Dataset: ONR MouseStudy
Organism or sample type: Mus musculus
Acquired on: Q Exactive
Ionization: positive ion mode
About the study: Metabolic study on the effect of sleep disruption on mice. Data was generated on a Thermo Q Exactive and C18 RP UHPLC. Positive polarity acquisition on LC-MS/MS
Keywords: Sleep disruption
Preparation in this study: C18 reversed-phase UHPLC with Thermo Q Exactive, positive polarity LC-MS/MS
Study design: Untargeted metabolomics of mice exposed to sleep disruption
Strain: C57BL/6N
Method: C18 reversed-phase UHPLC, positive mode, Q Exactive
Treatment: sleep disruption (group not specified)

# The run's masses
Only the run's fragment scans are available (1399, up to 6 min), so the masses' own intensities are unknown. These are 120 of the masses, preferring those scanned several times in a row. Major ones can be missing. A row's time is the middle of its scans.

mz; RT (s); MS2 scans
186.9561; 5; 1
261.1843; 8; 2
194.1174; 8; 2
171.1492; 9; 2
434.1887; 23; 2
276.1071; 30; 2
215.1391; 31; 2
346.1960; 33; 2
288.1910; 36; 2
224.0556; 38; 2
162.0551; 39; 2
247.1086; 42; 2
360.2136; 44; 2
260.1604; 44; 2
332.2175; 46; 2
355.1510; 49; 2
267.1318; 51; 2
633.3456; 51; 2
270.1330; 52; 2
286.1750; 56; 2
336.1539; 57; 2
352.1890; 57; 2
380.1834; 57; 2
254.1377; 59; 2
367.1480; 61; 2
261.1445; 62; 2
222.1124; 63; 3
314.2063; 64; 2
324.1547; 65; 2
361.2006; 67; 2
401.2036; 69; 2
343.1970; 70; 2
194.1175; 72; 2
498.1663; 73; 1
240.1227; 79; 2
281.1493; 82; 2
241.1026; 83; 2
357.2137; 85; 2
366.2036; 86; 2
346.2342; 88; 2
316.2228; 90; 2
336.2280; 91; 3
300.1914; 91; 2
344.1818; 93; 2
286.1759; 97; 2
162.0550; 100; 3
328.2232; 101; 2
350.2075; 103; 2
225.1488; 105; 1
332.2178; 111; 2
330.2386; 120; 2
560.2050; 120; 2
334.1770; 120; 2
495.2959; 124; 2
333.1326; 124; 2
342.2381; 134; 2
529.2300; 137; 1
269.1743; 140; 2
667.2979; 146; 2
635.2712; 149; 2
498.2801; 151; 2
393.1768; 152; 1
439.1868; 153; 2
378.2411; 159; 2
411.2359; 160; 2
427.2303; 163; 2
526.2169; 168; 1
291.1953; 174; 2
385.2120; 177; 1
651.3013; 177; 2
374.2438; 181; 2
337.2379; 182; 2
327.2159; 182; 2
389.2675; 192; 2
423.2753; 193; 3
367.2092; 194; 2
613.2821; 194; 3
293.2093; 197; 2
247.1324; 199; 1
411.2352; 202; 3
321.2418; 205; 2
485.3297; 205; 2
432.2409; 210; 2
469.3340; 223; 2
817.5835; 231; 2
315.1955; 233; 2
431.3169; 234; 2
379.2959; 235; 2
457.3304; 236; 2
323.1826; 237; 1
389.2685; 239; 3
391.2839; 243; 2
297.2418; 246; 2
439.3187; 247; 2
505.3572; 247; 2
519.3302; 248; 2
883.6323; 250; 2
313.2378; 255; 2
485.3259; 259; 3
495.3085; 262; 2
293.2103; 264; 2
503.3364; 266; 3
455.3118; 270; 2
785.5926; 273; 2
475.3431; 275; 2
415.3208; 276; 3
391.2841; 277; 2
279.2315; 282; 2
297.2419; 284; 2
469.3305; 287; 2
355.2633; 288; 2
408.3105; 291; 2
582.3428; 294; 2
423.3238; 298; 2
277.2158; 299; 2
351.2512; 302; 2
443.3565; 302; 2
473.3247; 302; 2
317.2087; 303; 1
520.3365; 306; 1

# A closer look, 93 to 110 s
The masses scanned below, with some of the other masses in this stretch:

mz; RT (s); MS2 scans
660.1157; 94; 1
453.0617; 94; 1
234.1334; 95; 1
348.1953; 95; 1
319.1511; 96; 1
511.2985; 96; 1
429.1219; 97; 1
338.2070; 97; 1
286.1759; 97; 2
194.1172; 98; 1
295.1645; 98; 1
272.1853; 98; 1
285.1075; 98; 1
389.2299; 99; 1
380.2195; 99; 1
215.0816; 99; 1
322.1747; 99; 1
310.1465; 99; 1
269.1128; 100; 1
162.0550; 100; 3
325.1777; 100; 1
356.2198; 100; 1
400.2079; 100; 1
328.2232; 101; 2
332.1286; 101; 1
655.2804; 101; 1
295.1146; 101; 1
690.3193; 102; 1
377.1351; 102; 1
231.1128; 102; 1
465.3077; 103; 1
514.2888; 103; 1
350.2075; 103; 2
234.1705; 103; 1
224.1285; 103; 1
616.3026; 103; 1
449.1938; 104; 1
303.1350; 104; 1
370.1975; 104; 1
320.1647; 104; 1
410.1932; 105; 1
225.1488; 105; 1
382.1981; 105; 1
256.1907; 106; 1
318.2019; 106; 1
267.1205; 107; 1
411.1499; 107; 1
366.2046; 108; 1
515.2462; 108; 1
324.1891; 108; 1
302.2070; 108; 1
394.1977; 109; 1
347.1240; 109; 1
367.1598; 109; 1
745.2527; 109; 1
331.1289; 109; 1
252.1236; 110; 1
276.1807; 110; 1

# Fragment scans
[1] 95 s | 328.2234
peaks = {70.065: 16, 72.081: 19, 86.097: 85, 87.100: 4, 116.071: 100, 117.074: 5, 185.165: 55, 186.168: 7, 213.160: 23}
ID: C16H30N3O4+; most likely C16H29N3O4 as [M+H]+. No structure assigned. Estimated probability 0.99. Likely class: Carboxylic acids and derivatives.
Annotated peaks:
  m/z 70.065 C4H8N+
  m/z 72.081 C4H10N+
  m/z 86.097 C5H12N+
  m/z 116.071 C5H10NO2+
  m/z 185.165 C10H21N2O+
  m/z 213.160 C11H21N2O2+
Structure candidates for C16H29N3O4 [M+H]+, most likely first:
  Ile-Val-Pro, CCC(C)C(N)C(=O)NC(C(=O)N1CCCC1C(=O)O)C(C)C, p=0.10
  Val-Ile-Pro, CCC(C)C(NC(=O)C(N)C(C)C)C(=O)N1CCCC1C(=O)O, p=0.08
  Leu-Val-Pro, CC(C)CC(N)C(=O)NC(C(=O)N1CCCC1C(=O)O)C(C)C, p=0.06
  Val-Leu-Pro, CC(C)CC(NC(=O)C(N)C(C)C)C(=O)N1CCCC1C(=O)O, p=0.04
  none of these, p=0.72

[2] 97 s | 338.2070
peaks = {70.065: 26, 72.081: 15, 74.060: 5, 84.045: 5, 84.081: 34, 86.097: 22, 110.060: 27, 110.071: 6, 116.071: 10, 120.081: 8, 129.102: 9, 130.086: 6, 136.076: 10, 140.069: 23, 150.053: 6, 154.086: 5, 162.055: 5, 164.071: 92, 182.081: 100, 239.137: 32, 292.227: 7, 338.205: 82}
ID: C15H29N3NaO4+; most likely C15H29N3O4 as [M+Na]+. No structure assigned. Estimated probability 0.89.
Annotated peaks:
  m/z 70.065 C4H8N+
  m/z 72.081 C4H10N+
  m/z 74.060 C3H8NO+
  m/z 84.045 C4H6NO+
  m/z 84.081 C5H10N+
  m/z 86.097 C5H12N+
  m/z 110.060 C6H8NO+
  m/z 110.071 C5H8N3+
  m/z 116.071 C5H10NO2+
  m/z 120.081 C8H10N+
  m/z 129.102 C6H13N2O+
  m/z 130.086 C6H12NO2+
  m/z 136.076 C8H10NO+
  m/z 150.053 C6H9NNaO2+
  m/z 154.086 C8H12NO2+
  m/z 162.055 C9H8NO2+
  m/z 164.071 C9H10NO2+
  m/z 182.081 C9H12NO3+
  m/z 239.137 C10H20N2NaO3+ (loss of C5H9NO)
  m/z 338.205 C15H29N3NaO4+ precursor
Structure candidates for C15H29N3O4 [M+Na]+, most likely first:
  CC(C)C(N)C(=O)NC(C(=O)NC(C(=O)O)C(C)C)C(C)C, p=0.10
  none of these, p=0.90

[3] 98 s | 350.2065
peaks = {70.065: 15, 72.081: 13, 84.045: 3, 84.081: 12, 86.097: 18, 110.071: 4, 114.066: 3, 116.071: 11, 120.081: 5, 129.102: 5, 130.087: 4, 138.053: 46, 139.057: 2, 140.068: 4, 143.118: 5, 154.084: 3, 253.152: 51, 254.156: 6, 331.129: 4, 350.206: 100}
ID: Tentative composition C16H29N3NaO4+. This ion alone may not settle the call. Estimated probability 0.63.
Annotated peaks:
  m/z 70.065 C4H8N+
  m/z 72.081 C4H10N+
  m/z 84.045 C4H6NO+
  m/z 84.081 C5H10N+
  m/z 86.097 C5H12N+
  m/z 110.071 C5H8N3+
  m/z 114.066 C4H8N3O+
  m/z 116.071 C5H10NO2+
  m/z 120.081 C8H10N+
  m/z 129.102 C6H13N2O+
  m/z 130.087 C6H12NO2+
  m/z 138.053 C5H9NNaO2+
  m/z 140.068 C5H11NNaO2+
  m/z 143.118 C7H15N2O+
  m/z 154.084 C6H13NNaO2+
  m/z 253.152 C11H22N2NaO3+ (loss of C5H7NO)
  m/z 350.206 C16H29N3NaO4+ precursor

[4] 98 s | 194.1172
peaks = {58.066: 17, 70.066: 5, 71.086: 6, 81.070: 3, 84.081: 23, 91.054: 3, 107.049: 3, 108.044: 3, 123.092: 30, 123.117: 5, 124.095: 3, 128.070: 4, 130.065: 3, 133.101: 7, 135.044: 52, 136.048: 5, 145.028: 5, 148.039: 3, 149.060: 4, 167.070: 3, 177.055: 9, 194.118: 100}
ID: C11H16NO2+; most likely C11H15NO2 as [M+H]+. No structure assigned. Estimated probability 0.79.
Annotated peaks:
  m/z 58.066 C3H8N+
  m/z 70.066 C4H8N+
  m/z 71.086 C5H11+
  m/z 81.070 C6H9+
  m/z 84.081 C5H10N+
  m/z 91.054 C7H7+
  m/z 107.049 C7H7O+ (loss of C4H9NO)
  m/z 108.044 C6H6NO+ (loss of C5H10O)
  m/z 123.117 C9H15+ (loss of C2HNO2)
  m/z 128.070 C6H10NO2+ (loss of C5H6)
  m/z 130.065 C9H8N+
  m/z 135.044 C8H7O2+ (loss of C3H9N)
  m/z 149.060 C9H9O2+ (loss of C2H7N)
  m/z 194.118 C11H16NO2+ precursor

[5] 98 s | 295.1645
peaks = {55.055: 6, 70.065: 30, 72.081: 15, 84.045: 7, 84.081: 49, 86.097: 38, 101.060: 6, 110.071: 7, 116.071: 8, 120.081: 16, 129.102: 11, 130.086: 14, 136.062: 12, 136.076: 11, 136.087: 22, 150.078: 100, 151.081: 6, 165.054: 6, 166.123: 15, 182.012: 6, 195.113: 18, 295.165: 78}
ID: Tentative composition C15H23N2O4+. Estimated probability 0.53.
Annotated peaks:
  m/z 55.055 C4H7+
  m/z 70.065 C4H8N+
  m/z 72.081 C4H10N+
  m/z 84.045 C4H6NO+
  m/z 84.081 C5H10N+
  m/z 86.097 C5H12N+
  m/z 101.060 C5H9O2+
  m/z 116.071 C5H10NO2+
  m/z 120.081 C8H10N+
  m/z 129.102 C6H13N2O+
  m/z 130.086 C6H12NO2+
  m/z 136.076 C8H10NO+
  m/z 165.054 C9H9O3+
  m/z 166.123 C10H16NO+
  m/z 195.113 C10H15N2O2+
  m/z 295.165 C15H23N2O4+ precursor

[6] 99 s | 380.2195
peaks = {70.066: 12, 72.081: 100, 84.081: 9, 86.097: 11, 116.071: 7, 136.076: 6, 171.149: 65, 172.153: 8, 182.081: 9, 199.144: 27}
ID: Likely Val-Val-Tyr, CC(C)C(N)C(=O)NC(C(=O)NC(Cc1ccc(O)cc1)C(=O)O)C(C)C or a close isomer (C19H29N3O5, [M+H]+). Estimated probability 0.71.
Annotated peaks:
  m/z 70.066 C4H8N+
  m/z 72.081 C4H10N+
  m/z 84.081 C5H10N+
  m/z 86.097 C5H12N+
  m/z 116.071 C5H10NO2+
  m/z 136.076 C8H10NO+
  m/z 171.149 C9H19N2O+
  m/z 182.081 C9H12NO3+
  m/z 199.144 C10H19N2O2+

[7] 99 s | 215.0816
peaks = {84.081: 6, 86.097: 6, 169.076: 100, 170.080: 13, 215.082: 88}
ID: C12H11N2O2+; most likely C12H10N2O2 as [M+H]+. No structure assigned. Estimated probability 0.86.
Annotated peaks:
  m/z 169.076 C11H9N2+ (loss of CH2O2)
  m/z 215.082 C12H11N2O2+ precursor
Structure candidates for C12H10N2O2 [M+H]+, most likely first:
  4,9-dihydro-3H-pyrido[3,4-b]indole-3-carboxylic acid, O=C(O)C1Cc2c([nH]c3ccccc23)C=N1, p=0.48
  none of these, p=0.52

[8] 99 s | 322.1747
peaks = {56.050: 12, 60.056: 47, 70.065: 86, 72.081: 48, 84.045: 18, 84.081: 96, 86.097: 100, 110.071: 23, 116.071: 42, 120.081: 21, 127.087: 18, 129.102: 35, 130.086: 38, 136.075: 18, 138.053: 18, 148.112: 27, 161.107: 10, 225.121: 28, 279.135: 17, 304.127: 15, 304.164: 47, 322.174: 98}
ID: Tentative composition C14H25N3NaO4+. Estimated probability 0.54.
Annotated peaks:
  m/z 56.050 C3H6N+
  m/z 70.065 C4H8N+
  m/z 72.081 C4H10N+
  m/z 84.045 C4H6NO+
  m/z 84.081 C5H10N+
  m/z 86.097 C5H12N+
  m/z 110.071 C5H8N3+
  m/z 116.071 C5H10NO2+
  m/z 120.081 C8H10N+
  m/z 127.087 C6H11N2O+
  m/z 129.102 C6H13N2O+
  m/z 130.086 C6H12NO2+
  m/z 136.075 C8H10NO+
  m/z 138.053 C5H9NNaO2+
  m/z 148.112 C10H14N+
  m/z 161.107 C10H13N2+
  m/z 225.121 C9H18N2NaO3+ (loss of C5H7NO)
  m/z 304.164 C14H23N3NaO3+ (loss of H2O)
  m/z 322.174 C14H25N3NaO4+ precursor

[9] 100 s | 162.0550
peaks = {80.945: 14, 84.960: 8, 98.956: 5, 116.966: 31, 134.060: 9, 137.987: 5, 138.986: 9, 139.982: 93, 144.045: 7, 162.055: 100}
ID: Reads as magnesium adduct ion (MgC3H12N3OS+). Estimated probability 0.56.

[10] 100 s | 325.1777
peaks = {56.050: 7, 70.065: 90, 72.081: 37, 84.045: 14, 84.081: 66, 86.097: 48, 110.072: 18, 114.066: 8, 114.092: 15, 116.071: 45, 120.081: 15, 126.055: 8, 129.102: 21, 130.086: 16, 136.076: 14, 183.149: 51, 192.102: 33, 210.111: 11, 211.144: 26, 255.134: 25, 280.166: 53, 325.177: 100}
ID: By mass alone: 136.076 C8H10NO+, 130.086 C6H12NO2+, 129.102 C6H13N2O+, 126.055 C6H8NO2+, 120.081 C8H10N+, 116.071 C5H10NO2+, 114.092 C6H12NO+, 86.097 C5H12N+, 84.081 C5H10N+, 84.045 C4H6NO+, 72.081 C4H10N+, 70.065 C4H8N+, 56.050 C3H6N+.

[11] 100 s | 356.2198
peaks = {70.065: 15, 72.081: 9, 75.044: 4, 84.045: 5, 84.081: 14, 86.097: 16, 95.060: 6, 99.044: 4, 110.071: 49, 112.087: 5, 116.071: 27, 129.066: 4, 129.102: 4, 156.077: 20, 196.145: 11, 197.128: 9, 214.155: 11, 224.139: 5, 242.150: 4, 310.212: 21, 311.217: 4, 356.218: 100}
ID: Tentative composition C17H30N3O5+. This scan alone may not settle the call. Estimated probability 0.75.
Annotated peaks:
  m/z 70.065 C4H8N+
  m/z 72.081 C4H10N+
  m/z 75.044 C3H7O2+
  m/z 84.045 C4H6NO+
  m/z 84.081 C5H10N+
  m/z 86.097 C5H12N+
  m/z 95.060 C5H7N2+
  m/z 99.044 C5H7O2+
  m/z 110.071 C5H8N3+
  m/z 112.087 C5H10N3+
  m/z 116.071 C5H10NO2+
  m/z 129.066 C5H9N2O2+
  m/z 129.102 C6H13N2O+
  m/z 156.077 C6H10N3O2+
  m/z 196.145 C10H18N3O+
  m/z 197.128 C10H17N2O2+
  m/z 214.155 C10H20N3O2+
  m/z 224.139 C11H18N3O2+
  m/z 242.150 C11H20N3O3+
  m/z 310.212 C16H28N3O3+ (loss of CH2O2)
  m/z 356.218 C17H30N3O5+ precursor

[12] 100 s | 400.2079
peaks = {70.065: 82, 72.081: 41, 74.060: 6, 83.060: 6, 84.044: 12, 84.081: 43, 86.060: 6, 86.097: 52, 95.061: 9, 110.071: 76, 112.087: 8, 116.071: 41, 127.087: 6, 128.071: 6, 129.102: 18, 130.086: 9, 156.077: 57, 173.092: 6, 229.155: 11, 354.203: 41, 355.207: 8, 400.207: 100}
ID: Tentative composition C18H30N3O7+. This ion alone may not settle the call. Estimated probability 0.84.
Annotated peaks:
  m/z 70.065 C4H8N+
  m/z 72.081 C4H10N+
  m/z 74.060 C3H8NO+
  m/z 83.060 C4H7N2+
  m/z 84.044 C4H6NO+
  m/z 84.081 C5H10N+
  m/z 86.060 C4H8NO+
  m/z 86.097 C5H12N+
  m/z 95.061 C5H7N2+
  m/z 110.071 C5H8N3+
  m/z 112.087 C5H10N3+
  m/z 116.071 C5H10NO2+
  m/z 127.087 C6H11N2O+
  m/z 128.071 C6H10NO2+
  m/z 129.102 C6H13N2O+
  m/z 130.086 C6H12NO2+
  m/z 156.077 C6H10N3O2+
  m/z 173.092 C7H13N2O3+
  m/z 229.155 C11H21N2O3+
  m/z 354.203 C17H28N3O5+ (loss of CH2O2)
  m/z 400.207 C18H30N3O7+ precursor

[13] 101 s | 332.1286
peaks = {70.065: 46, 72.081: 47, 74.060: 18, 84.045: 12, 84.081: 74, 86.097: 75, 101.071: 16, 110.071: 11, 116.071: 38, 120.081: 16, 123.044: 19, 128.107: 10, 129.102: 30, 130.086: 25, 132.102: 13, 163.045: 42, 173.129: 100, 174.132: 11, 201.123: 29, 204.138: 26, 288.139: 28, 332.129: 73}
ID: Neutral losses: CO2 to 288.139. By mass alone: 173.129 C8H17N2O2+, 132.102 C6H14NO2+, 130.086 C6H12NO2+, 129.102 C6H13N2O+, 128.107 C7H14NO+, 123.044 C7H7O2+, 120.081 C8H10N+, 116.071 C5H10NO2+, 101.071 C4H9N2O+, 86.097 C5H12N+, 84.081 C5H10N+, 84.045 C4H6NO+, 74.060 C3H8NO+, 72.081 C4H10N+, 70.065 C4H8N+.

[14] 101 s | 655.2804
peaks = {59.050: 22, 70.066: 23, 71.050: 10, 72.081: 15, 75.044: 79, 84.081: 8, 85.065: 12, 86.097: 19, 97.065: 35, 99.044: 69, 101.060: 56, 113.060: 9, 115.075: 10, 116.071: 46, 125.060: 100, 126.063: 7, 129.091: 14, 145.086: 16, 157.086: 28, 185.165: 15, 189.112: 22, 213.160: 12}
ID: By mass alone: 157.086 C8H13O3+, 145.086 C7H13O3+, 125.060 C7H9O2+, 116.071 C5H10NO2+, 115.075 C6H11O2+, 113.060 C6H9O2+, 101.060 C5H9O2+, 99.044 C5H7O2+, 97.065 C6H9O+, 86.097 C5H12N+, 85.065 C5H9O+, 84.081 C5H10N+, 75.044 C3H7O2+, 72.081 C4H10N+, 71.050 C4H7O+, 70.066 C4H8N+, 59.050 C3H7O+.

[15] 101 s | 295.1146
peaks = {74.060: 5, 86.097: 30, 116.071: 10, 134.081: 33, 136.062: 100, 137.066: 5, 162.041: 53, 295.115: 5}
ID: C11H15N6O4+; most likely C11H14N6O4 as [M+H]+. No structure assigned. Estimated probability 0.97.
Annotated peaks:
  m/z 74.060 C3H8NO+
  m/z 86.097 C5H12N+
  m/z 116.071 C5H10NO2+
  m/z 134.081 C5H12NO3+
  m/z 136.062 C5H6N5+
  m/z 162.041 C6H4N5O+
  m/z 295.115 C11H15N6O4+ precursor
Structure candidates for C11H14N6O4 [M+H]+, most likely first:
  COC(=O)C(NC(=O)Nc1ncnc2nc[nH]c12)C(C)O (in silico), p=0.21
  none of these, p=0.79

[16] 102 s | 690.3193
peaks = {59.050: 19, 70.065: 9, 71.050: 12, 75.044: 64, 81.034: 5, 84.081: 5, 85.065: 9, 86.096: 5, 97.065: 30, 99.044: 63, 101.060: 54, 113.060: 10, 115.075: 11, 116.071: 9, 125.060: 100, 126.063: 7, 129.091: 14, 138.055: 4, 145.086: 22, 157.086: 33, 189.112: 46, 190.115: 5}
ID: By mass alone: 157.086 C8H13O3+, 145.086 C7H13O3+, 129.091 C7H13O2+, 125.060 C7H9O2+, 116.071 C5H10NO2+, 115.075 C6H11O2+, 113.060 C6H9O2+, 101.060 C5H9O2+, 99.044 C5H7O2+, 97.065 C6H9O+, 85.065 C5H9O+, 75.044 C3H7O2+, 71.050 C4H7O+, 70.065 C4H8N+, 59.050 C3H7O+. Ranked ion formulas (unconfirmed): C28H52NO18+ 0.26.

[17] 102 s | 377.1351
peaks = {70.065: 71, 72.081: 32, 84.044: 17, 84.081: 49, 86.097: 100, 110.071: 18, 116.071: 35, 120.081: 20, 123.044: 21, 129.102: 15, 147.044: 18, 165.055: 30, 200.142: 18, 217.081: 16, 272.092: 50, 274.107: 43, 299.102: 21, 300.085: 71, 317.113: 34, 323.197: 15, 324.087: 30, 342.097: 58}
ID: Neutral losses: H2O + NH3 to 342.097. By mass alone: 129.102 C6H13N2O+, 123.044 C7H7O2+, 120.081 C8H10N+, 116.071 C5H10NO2+, 110.071 C5H8N3+, 86.097 C5H12N+, 84.081 C5H10N+, 84.044 C4H6NO+, 72.081 C4H10N+, 70.065 C4H8N+. Ranked ion formulas (unconfirmed): C18H21N2O7+ 0.17.

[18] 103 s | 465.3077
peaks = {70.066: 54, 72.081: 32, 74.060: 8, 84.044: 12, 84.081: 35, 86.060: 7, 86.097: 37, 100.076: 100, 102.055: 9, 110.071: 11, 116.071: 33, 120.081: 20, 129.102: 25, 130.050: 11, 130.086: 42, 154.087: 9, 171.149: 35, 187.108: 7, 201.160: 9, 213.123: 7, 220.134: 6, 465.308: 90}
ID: C24H41N4O5+; most likely C24H40N4O5 as [M+H]+. No structure assigned. Estimated probability 0.73.
Annotated peaks:
  m/z 70.066 C4H8N+
  m/z 72.081 C4H10N+
  m/z 74.060 C3H8NO+
  m/z 84.044 C4H6NO+
  m/z 84.081 C5H10N+
  m/z 86.060 C4H8NO+
  m/z 86.097 C5H12N+
  m/z 100.076 C5H10NO+
  m/z 102.055 C4H8NO2+
  m/z 110.071 C5H8N3+
  m/z 116.071 C5H10NO2+
  m/z 120.081 C8H10N+
  m/z 129.102 C6H13N2O+
  m/z 130.050 C5H8NO3+
  m/z 130.086 C6H12NO2+
  m/z 154.087 C8H12NO2+
  m/z 171.149 C9H19N2O+
  m/z 187.108 C8H15N2O3+
  m/z 201.160 C10H21N2O2+
  m/z 213.123 C10H17N2O3+
  m/z 220.134 C13H18NO2+
  m/z 465.308 C24H41N4O5+ precursor
Structure candidates for C24H40N4O5 [M+H]+, most likely first:
  CC(=O)NCCCNCCCCN(CCCNC(=O)C(C)O)C(=O)CCc1ccc(O)cc1 (in silico), p=0.11
  none of these, p=0.89

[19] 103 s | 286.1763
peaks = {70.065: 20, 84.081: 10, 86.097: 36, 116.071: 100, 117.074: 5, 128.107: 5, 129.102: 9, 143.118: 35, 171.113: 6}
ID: [M+H]+ of C13H23N3O4; a weak lead is Ala-Val-Pro, CC(N)C(=O)NC(C(=O)N1CCCC1C(=O)O)C(C)C or something close to it. Estimated probability 0.50.
Annotated peaks:
  m/z 70.065 C4H8N+
  m/z 84.081 C5H10N+
  m/z 86.097 C5H12N+
  m/z 116.071 C5H10NO2+
  m/z 128.107 C7H14NO+
  m/z 129.102 C6H13N2O+
  m/z 143.118 C7H15N2O+
  m/z 171.113 C8H15N2O2+

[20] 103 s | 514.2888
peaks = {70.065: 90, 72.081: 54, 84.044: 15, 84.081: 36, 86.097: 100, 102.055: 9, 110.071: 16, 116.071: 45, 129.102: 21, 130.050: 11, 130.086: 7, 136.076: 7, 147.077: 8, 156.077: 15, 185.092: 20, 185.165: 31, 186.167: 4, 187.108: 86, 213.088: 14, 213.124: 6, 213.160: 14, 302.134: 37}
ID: C23H40N5O8+; most likely C23H39N5O8 as [M+H]+. No structure assigned. This scan alone may not settle the call. Estimated probability 0.81.
Annotated peaks:
  m/z 70.065 C4H8N+
  m/z 72.081 C4H10N+
  m/z 84.044 C4H6NO+
  m/z 84.081 C5H10N+
  m/z 86.097 C5H12N+
  m/z 102.055 C4H8NO2+
  m/z 110.071 C5H8N3+
  m/z 116.071 C5H10NO2+
  m/z 129.102 C6H13N2O+
  m/z 130.050 C5H8NO3+
  m/z 130.086 C6H12NO2+
  m/z 136.076 C8H10NO+
  m/z 147.077 C5H11N2O3+
  m/z 156.077 C6H10N3O2+
  m/z 185.092 C8H13N2O3+
  m/z 185.165 C10H21N2O+
  m/z 187.108 C8H15N2O3+
  m/z 213.088 C9H13N2O4+
  m/z 213.124 C10H17N2O3+
  m/z 213.160 C11H21N2O2+
  m/z 302.134 C12H20N3O6+

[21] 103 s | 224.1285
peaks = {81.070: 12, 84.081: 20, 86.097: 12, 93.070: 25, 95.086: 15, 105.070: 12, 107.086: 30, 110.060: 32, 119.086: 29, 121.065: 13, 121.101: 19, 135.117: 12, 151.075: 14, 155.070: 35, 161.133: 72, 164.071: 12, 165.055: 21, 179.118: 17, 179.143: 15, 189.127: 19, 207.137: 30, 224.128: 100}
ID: Tentative composition C12H18NO3+. Estimated probability 0.78.
Annotated peaks:
  m/z 81.070 C6H9+
  m/z 84.081 C5H10N+
  m/z 86.097 C5H12N+
  m/z 93.070 C7H9+
  m/z 95.086 C7H11+
  m/z 105.070 C8H9+
  m/z 107.086 C8H11+
  m/z 110.060 C6H8NO+
  m/z 119.086 C9H11+
  m/z 121.065 C8H9O+
  m/z 135.117 C10H15+ (loss of C2H3NO3)
  m/z 151.075 C9H11O2+ (loss of C3H7NO)
  m/z 155.070 C8H11O3+ (loss of C4H7N)
  m/z 164.071 C9H10NO2+ (loss of C3H8O)
  m/z 165.055 C9H9O3+ (loss of C3H9N)
  m/z 224.128 C12H18NO3+ precursor

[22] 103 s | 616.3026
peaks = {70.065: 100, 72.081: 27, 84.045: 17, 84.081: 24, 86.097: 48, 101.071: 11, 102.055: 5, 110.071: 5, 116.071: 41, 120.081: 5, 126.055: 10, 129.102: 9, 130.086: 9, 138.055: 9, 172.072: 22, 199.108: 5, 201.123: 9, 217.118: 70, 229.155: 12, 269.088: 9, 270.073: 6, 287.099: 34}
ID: By mass alone: 138.055 C7H8NO2+, 130.086 C6H12NO2+, 126.055 C6H8NO2+, 116.071 C5H10NO2+, 102.055 C4H8NO2+, 101.071 C4H9N2O+, 86.097 C5H12N+, 84.081 C5H10N+, 84.045 C4H6NO+, 72.081 C4H10N+, 70.065 C4H8N+. Ranked ion formulas (unconfirmed): C23H46N5O14+ 0.25.

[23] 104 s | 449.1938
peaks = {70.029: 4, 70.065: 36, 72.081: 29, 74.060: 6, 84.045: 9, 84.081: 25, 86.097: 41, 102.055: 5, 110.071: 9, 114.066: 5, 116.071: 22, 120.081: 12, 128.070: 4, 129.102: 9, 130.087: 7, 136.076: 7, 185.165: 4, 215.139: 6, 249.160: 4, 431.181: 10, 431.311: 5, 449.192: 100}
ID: By mass alone: 136.076 C8H10NO+, 130.087 C6H12NO2+, 129.102 C6H13N2O+, 120.081 C8H10N+, 116.071 C5H10NO2+, 114.066 C4H8N3O+, 110.071 C5H8N3+, 102.055 C4H8NO2+, 86.097 C5H12N+, 84.081 C5H10N+, 84.045 C4H6NO+, 74.060 C3H8NO+, 72.081 C4H10N+, 70.065 C4H8N+, 70.029 C3H4NO+.

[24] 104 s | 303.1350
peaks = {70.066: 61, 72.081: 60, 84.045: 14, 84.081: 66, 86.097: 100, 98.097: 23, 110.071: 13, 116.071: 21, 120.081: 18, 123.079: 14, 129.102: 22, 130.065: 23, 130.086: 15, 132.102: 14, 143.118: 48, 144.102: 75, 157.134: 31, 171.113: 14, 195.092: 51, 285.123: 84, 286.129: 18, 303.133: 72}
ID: Tentative composition C16H19N2O4+. This scan alone may not settle the call. Estimated probability 0.60.
Annotated peaks:
  m/z 70.066 C4H8N+
  m/z 72.081 C4H10N+
  m/z 84.045 C4H6NO+
  m/z 84.081 C5H10N+
  m/z 86.097 C5H12N+
  m/z 98.097 C6H12N+
  m/z 116.071 C5H10NO2+
  m/z 120.081 C8H10N+
  m/z 123.079 C8H11O+
  m/z 129.102 C6H13N2O+
  m/z 130.065 C9H8N+
  m/z 130.086 C6H12NO2+
  m/z 132.102 C6H14NO2+
  m/z 144.102 C7H14NO2+
  m/z 171.113 C8H15N2O2+
  m/z 195.092 C13H11N2+
  m/z 285.123 C16H17N2O3+ (loss of H2O)
  m/z 303.133 C16H19N2O4+ precursor

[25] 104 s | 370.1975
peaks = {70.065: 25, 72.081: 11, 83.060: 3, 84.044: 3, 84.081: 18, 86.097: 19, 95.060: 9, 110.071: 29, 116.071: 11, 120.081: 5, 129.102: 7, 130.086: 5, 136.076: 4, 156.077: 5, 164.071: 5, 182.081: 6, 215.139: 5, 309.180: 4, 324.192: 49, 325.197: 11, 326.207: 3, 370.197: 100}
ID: C17H28N3O6+; most likely C17H27N3O6 as [M+H]+. No structure assigned. This scan alone may not settle the call. Estimated probability 0.82.
Annotated peaks:
  m/z 70.065 C4H8N+
  m/z 72.081 C4H10N+
  m/z 83.060 C4H7N2+
  m/z 84.044 C4H6NO+
  m/z 84.081 C5H10N+
  m/z 86.097 C5H12N+
  m/z 95.060 C5H7N2+
  m/z 110.071 C5H8N3+
  m/z 116.071 C5H10NO2+
  m/z 120.081 C8H10N+
  m/z 129.102 C6H13N2O+
  m/z 130.086 C6H12NO2+
  m/z 136.076 C8H10NO+
  m/z 156.077 C6H10N3O2+
  m/z 164.071 C9H10NO2+
  m/z 182.081 C9H12NO3+
  m/z 215.139 C10H19N2O3+
  m/z 309.180 C16H25N2O4+ (loss of CH3NO2)
  m/z 324.192 C16H26N3O4+ (loss of CH2O2)
  m/z 326.207 C16H28N3O4+ (loss of CO2)
  m/z 370.197 C17H28N3O6+ precursor
Structure candidates for C17H27N3O6 [M+H]+, most likely first:
  O=C(O)CCCCCCCCC(O)C(=O)NC(Cc1cnc[nH]1)C(=O)O (in silico), p=0.07
  O=C(O)CCCCCCCC(O)CC(=O)NC(Cc1cnc[nH]1)C(=O)O (in silico), p=0.04
  none of these, p=0.89

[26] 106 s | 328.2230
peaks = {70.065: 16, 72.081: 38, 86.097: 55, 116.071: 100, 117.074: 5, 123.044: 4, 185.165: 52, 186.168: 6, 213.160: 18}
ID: C16H30N3O4+; most likely C16H29N3O4 as [M+H]+. No structure assigned. Estimated probability 0.99.
Annotated peaks:
  m/z 70.065 C4H8N+
  m/z 72.081 C4H10N+
  m/z 86.097 C5H12N+
  m/z 116.071 C5H10NO2+
  m/z 123.044 C7H7O2+
  m/z 185.165 C10H21N2O+
  m/z 213.160 C11H21N2O2+
Structure candidates for C16H29N3O4 [M+H]+, most likely first:
  Ile-Val-Pro, CCC(C)C(N)C(=O)NC(C(=O)N1CCCC1C(=O)O)C(C)C, p=0.10
  Val-Ile-Pro, CCC(C)C(NC(=O)C(N)C(C)C)C(=O)N1CCCC1C(=O)O, p=0.08
  Leu-Val-Pro, CC(C)CC(N)C(=O)NC(C(=O)N1CCCC1C(=O)O)C(C)C, p=0.06
  Val-Leu-Pro, CC(C)CC(NC(=O)C(N)C(C)C)C(=O)N1CCCC1C(=O)O, p=0.04
  none of these, p=0.72

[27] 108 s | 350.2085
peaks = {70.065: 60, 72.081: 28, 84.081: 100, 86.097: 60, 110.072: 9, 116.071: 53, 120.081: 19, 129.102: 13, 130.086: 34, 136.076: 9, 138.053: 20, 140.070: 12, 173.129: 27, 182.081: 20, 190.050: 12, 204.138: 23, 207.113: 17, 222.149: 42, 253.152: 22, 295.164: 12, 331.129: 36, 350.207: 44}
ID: By mass alone: 173.129 C8H17N2O2+, 136.076 C8H10NO+, 130.086 C6H12NO2+, 129.102 C6H13N2O+, 120.081 C8H10N+, 116.071 C5H10NO2+, 86.097 C5H12N+, 84.081 C5H10N+, 72.081 C4H10N+, 70.065 C4H8N+. Ranked ion formulas (unconfirmed): C16H33NO5P+ 0.21.

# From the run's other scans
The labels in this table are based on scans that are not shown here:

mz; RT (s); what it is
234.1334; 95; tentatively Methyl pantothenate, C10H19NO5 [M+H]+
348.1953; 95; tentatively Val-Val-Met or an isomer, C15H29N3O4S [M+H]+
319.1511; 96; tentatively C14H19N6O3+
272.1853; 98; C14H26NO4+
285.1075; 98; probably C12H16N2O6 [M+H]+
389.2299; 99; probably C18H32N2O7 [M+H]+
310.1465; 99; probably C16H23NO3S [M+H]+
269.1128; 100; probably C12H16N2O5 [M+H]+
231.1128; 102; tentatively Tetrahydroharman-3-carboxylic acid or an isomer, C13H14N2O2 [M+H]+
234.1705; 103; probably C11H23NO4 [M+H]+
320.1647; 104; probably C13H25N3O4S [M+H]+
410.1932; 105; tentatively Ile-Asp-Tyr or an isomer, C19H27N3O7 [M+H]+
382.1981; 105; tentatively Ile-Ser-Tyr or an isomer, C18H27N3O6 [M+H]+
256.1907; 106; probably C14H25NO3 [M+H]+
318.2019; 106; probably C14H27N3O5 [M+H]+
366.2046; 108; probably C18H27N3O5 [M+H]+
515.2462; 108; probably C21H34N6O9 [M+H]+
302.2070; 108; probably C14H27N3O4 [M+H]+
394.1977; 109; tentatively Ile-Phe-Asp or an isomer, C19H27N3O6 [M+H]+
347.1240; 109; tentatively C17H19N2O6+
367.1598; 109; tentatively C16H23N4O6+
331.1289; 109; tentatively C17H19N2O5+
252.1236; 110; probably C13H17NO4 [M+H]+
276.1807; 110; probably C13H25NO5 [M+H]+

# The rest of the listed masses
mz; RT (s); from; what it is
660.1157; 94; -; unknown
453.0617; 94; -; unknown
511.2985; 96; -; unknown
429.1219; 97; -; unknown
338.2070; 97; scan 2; probably C15H29N3O4 [M+Na]+
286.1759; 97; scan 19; tentatively Ala-Val-Pro or an isomer, C13H23N3O4 [M+H]+
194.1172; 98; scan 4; probably C11H15NO2 [M+H]+
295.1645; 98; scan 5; tentatively C15H23N2O4+
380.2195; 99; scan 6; likely Val-Val-Tyr or an isomer, C19H29N3O5 [M+H]+
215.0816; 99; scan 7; probably C12H10N2O2 [M+H]+
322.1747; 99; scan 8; tentatively C14H25N3NaO4+
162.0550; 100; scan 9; probably a magnesium adduct ion
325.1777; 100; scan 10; unknown
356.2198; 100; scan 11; tentatively C17H30N3O5+
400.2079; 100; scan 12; tentatively C18H30N3O7+
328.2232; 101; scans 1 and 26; probably C16H29N3O4 [M+H]+
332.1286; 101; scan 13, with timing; probably [M+Na]+ of the molecule that gives 310.1465 (C16H23NO3S)
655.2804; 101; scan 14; unknown
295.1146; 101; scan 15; probably C11H14N6O4 [M+H]+
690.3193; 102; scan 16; unknown
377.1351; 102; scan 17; unknown
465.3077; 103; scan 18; probably C24H40N4O5 [M+H]+
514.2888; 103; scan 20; probably C23H39N5O8 [M+H]+
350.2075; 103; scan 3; tentatively C16H29N3NaO4+
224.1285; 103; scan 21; tentatively C12H18NO3+
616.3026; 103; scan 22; unknown
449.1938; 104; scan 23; unknown
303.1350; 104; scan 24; tentatively C16H19N2O4+
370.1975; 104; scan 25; probably C17H27N3O6 [M+H]+
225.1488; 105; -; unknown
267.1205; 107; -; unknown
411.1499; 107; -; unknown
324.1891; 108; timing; probably [M+Na]+ of the molecule that gives 302.2070 (C14H27N3O4)
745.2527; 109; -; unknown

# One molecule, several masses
- At 99 s, 2 masses probably come from one molecule, C16H23NO3S: 310.1465 [M+H]+ and 332.1286 [M+Na]+.
- At 108 s, 2 masses probably come from one molecule, C14H27N3O4: 302.2070 [M+H]+ and 324.1891 [M+Na]+.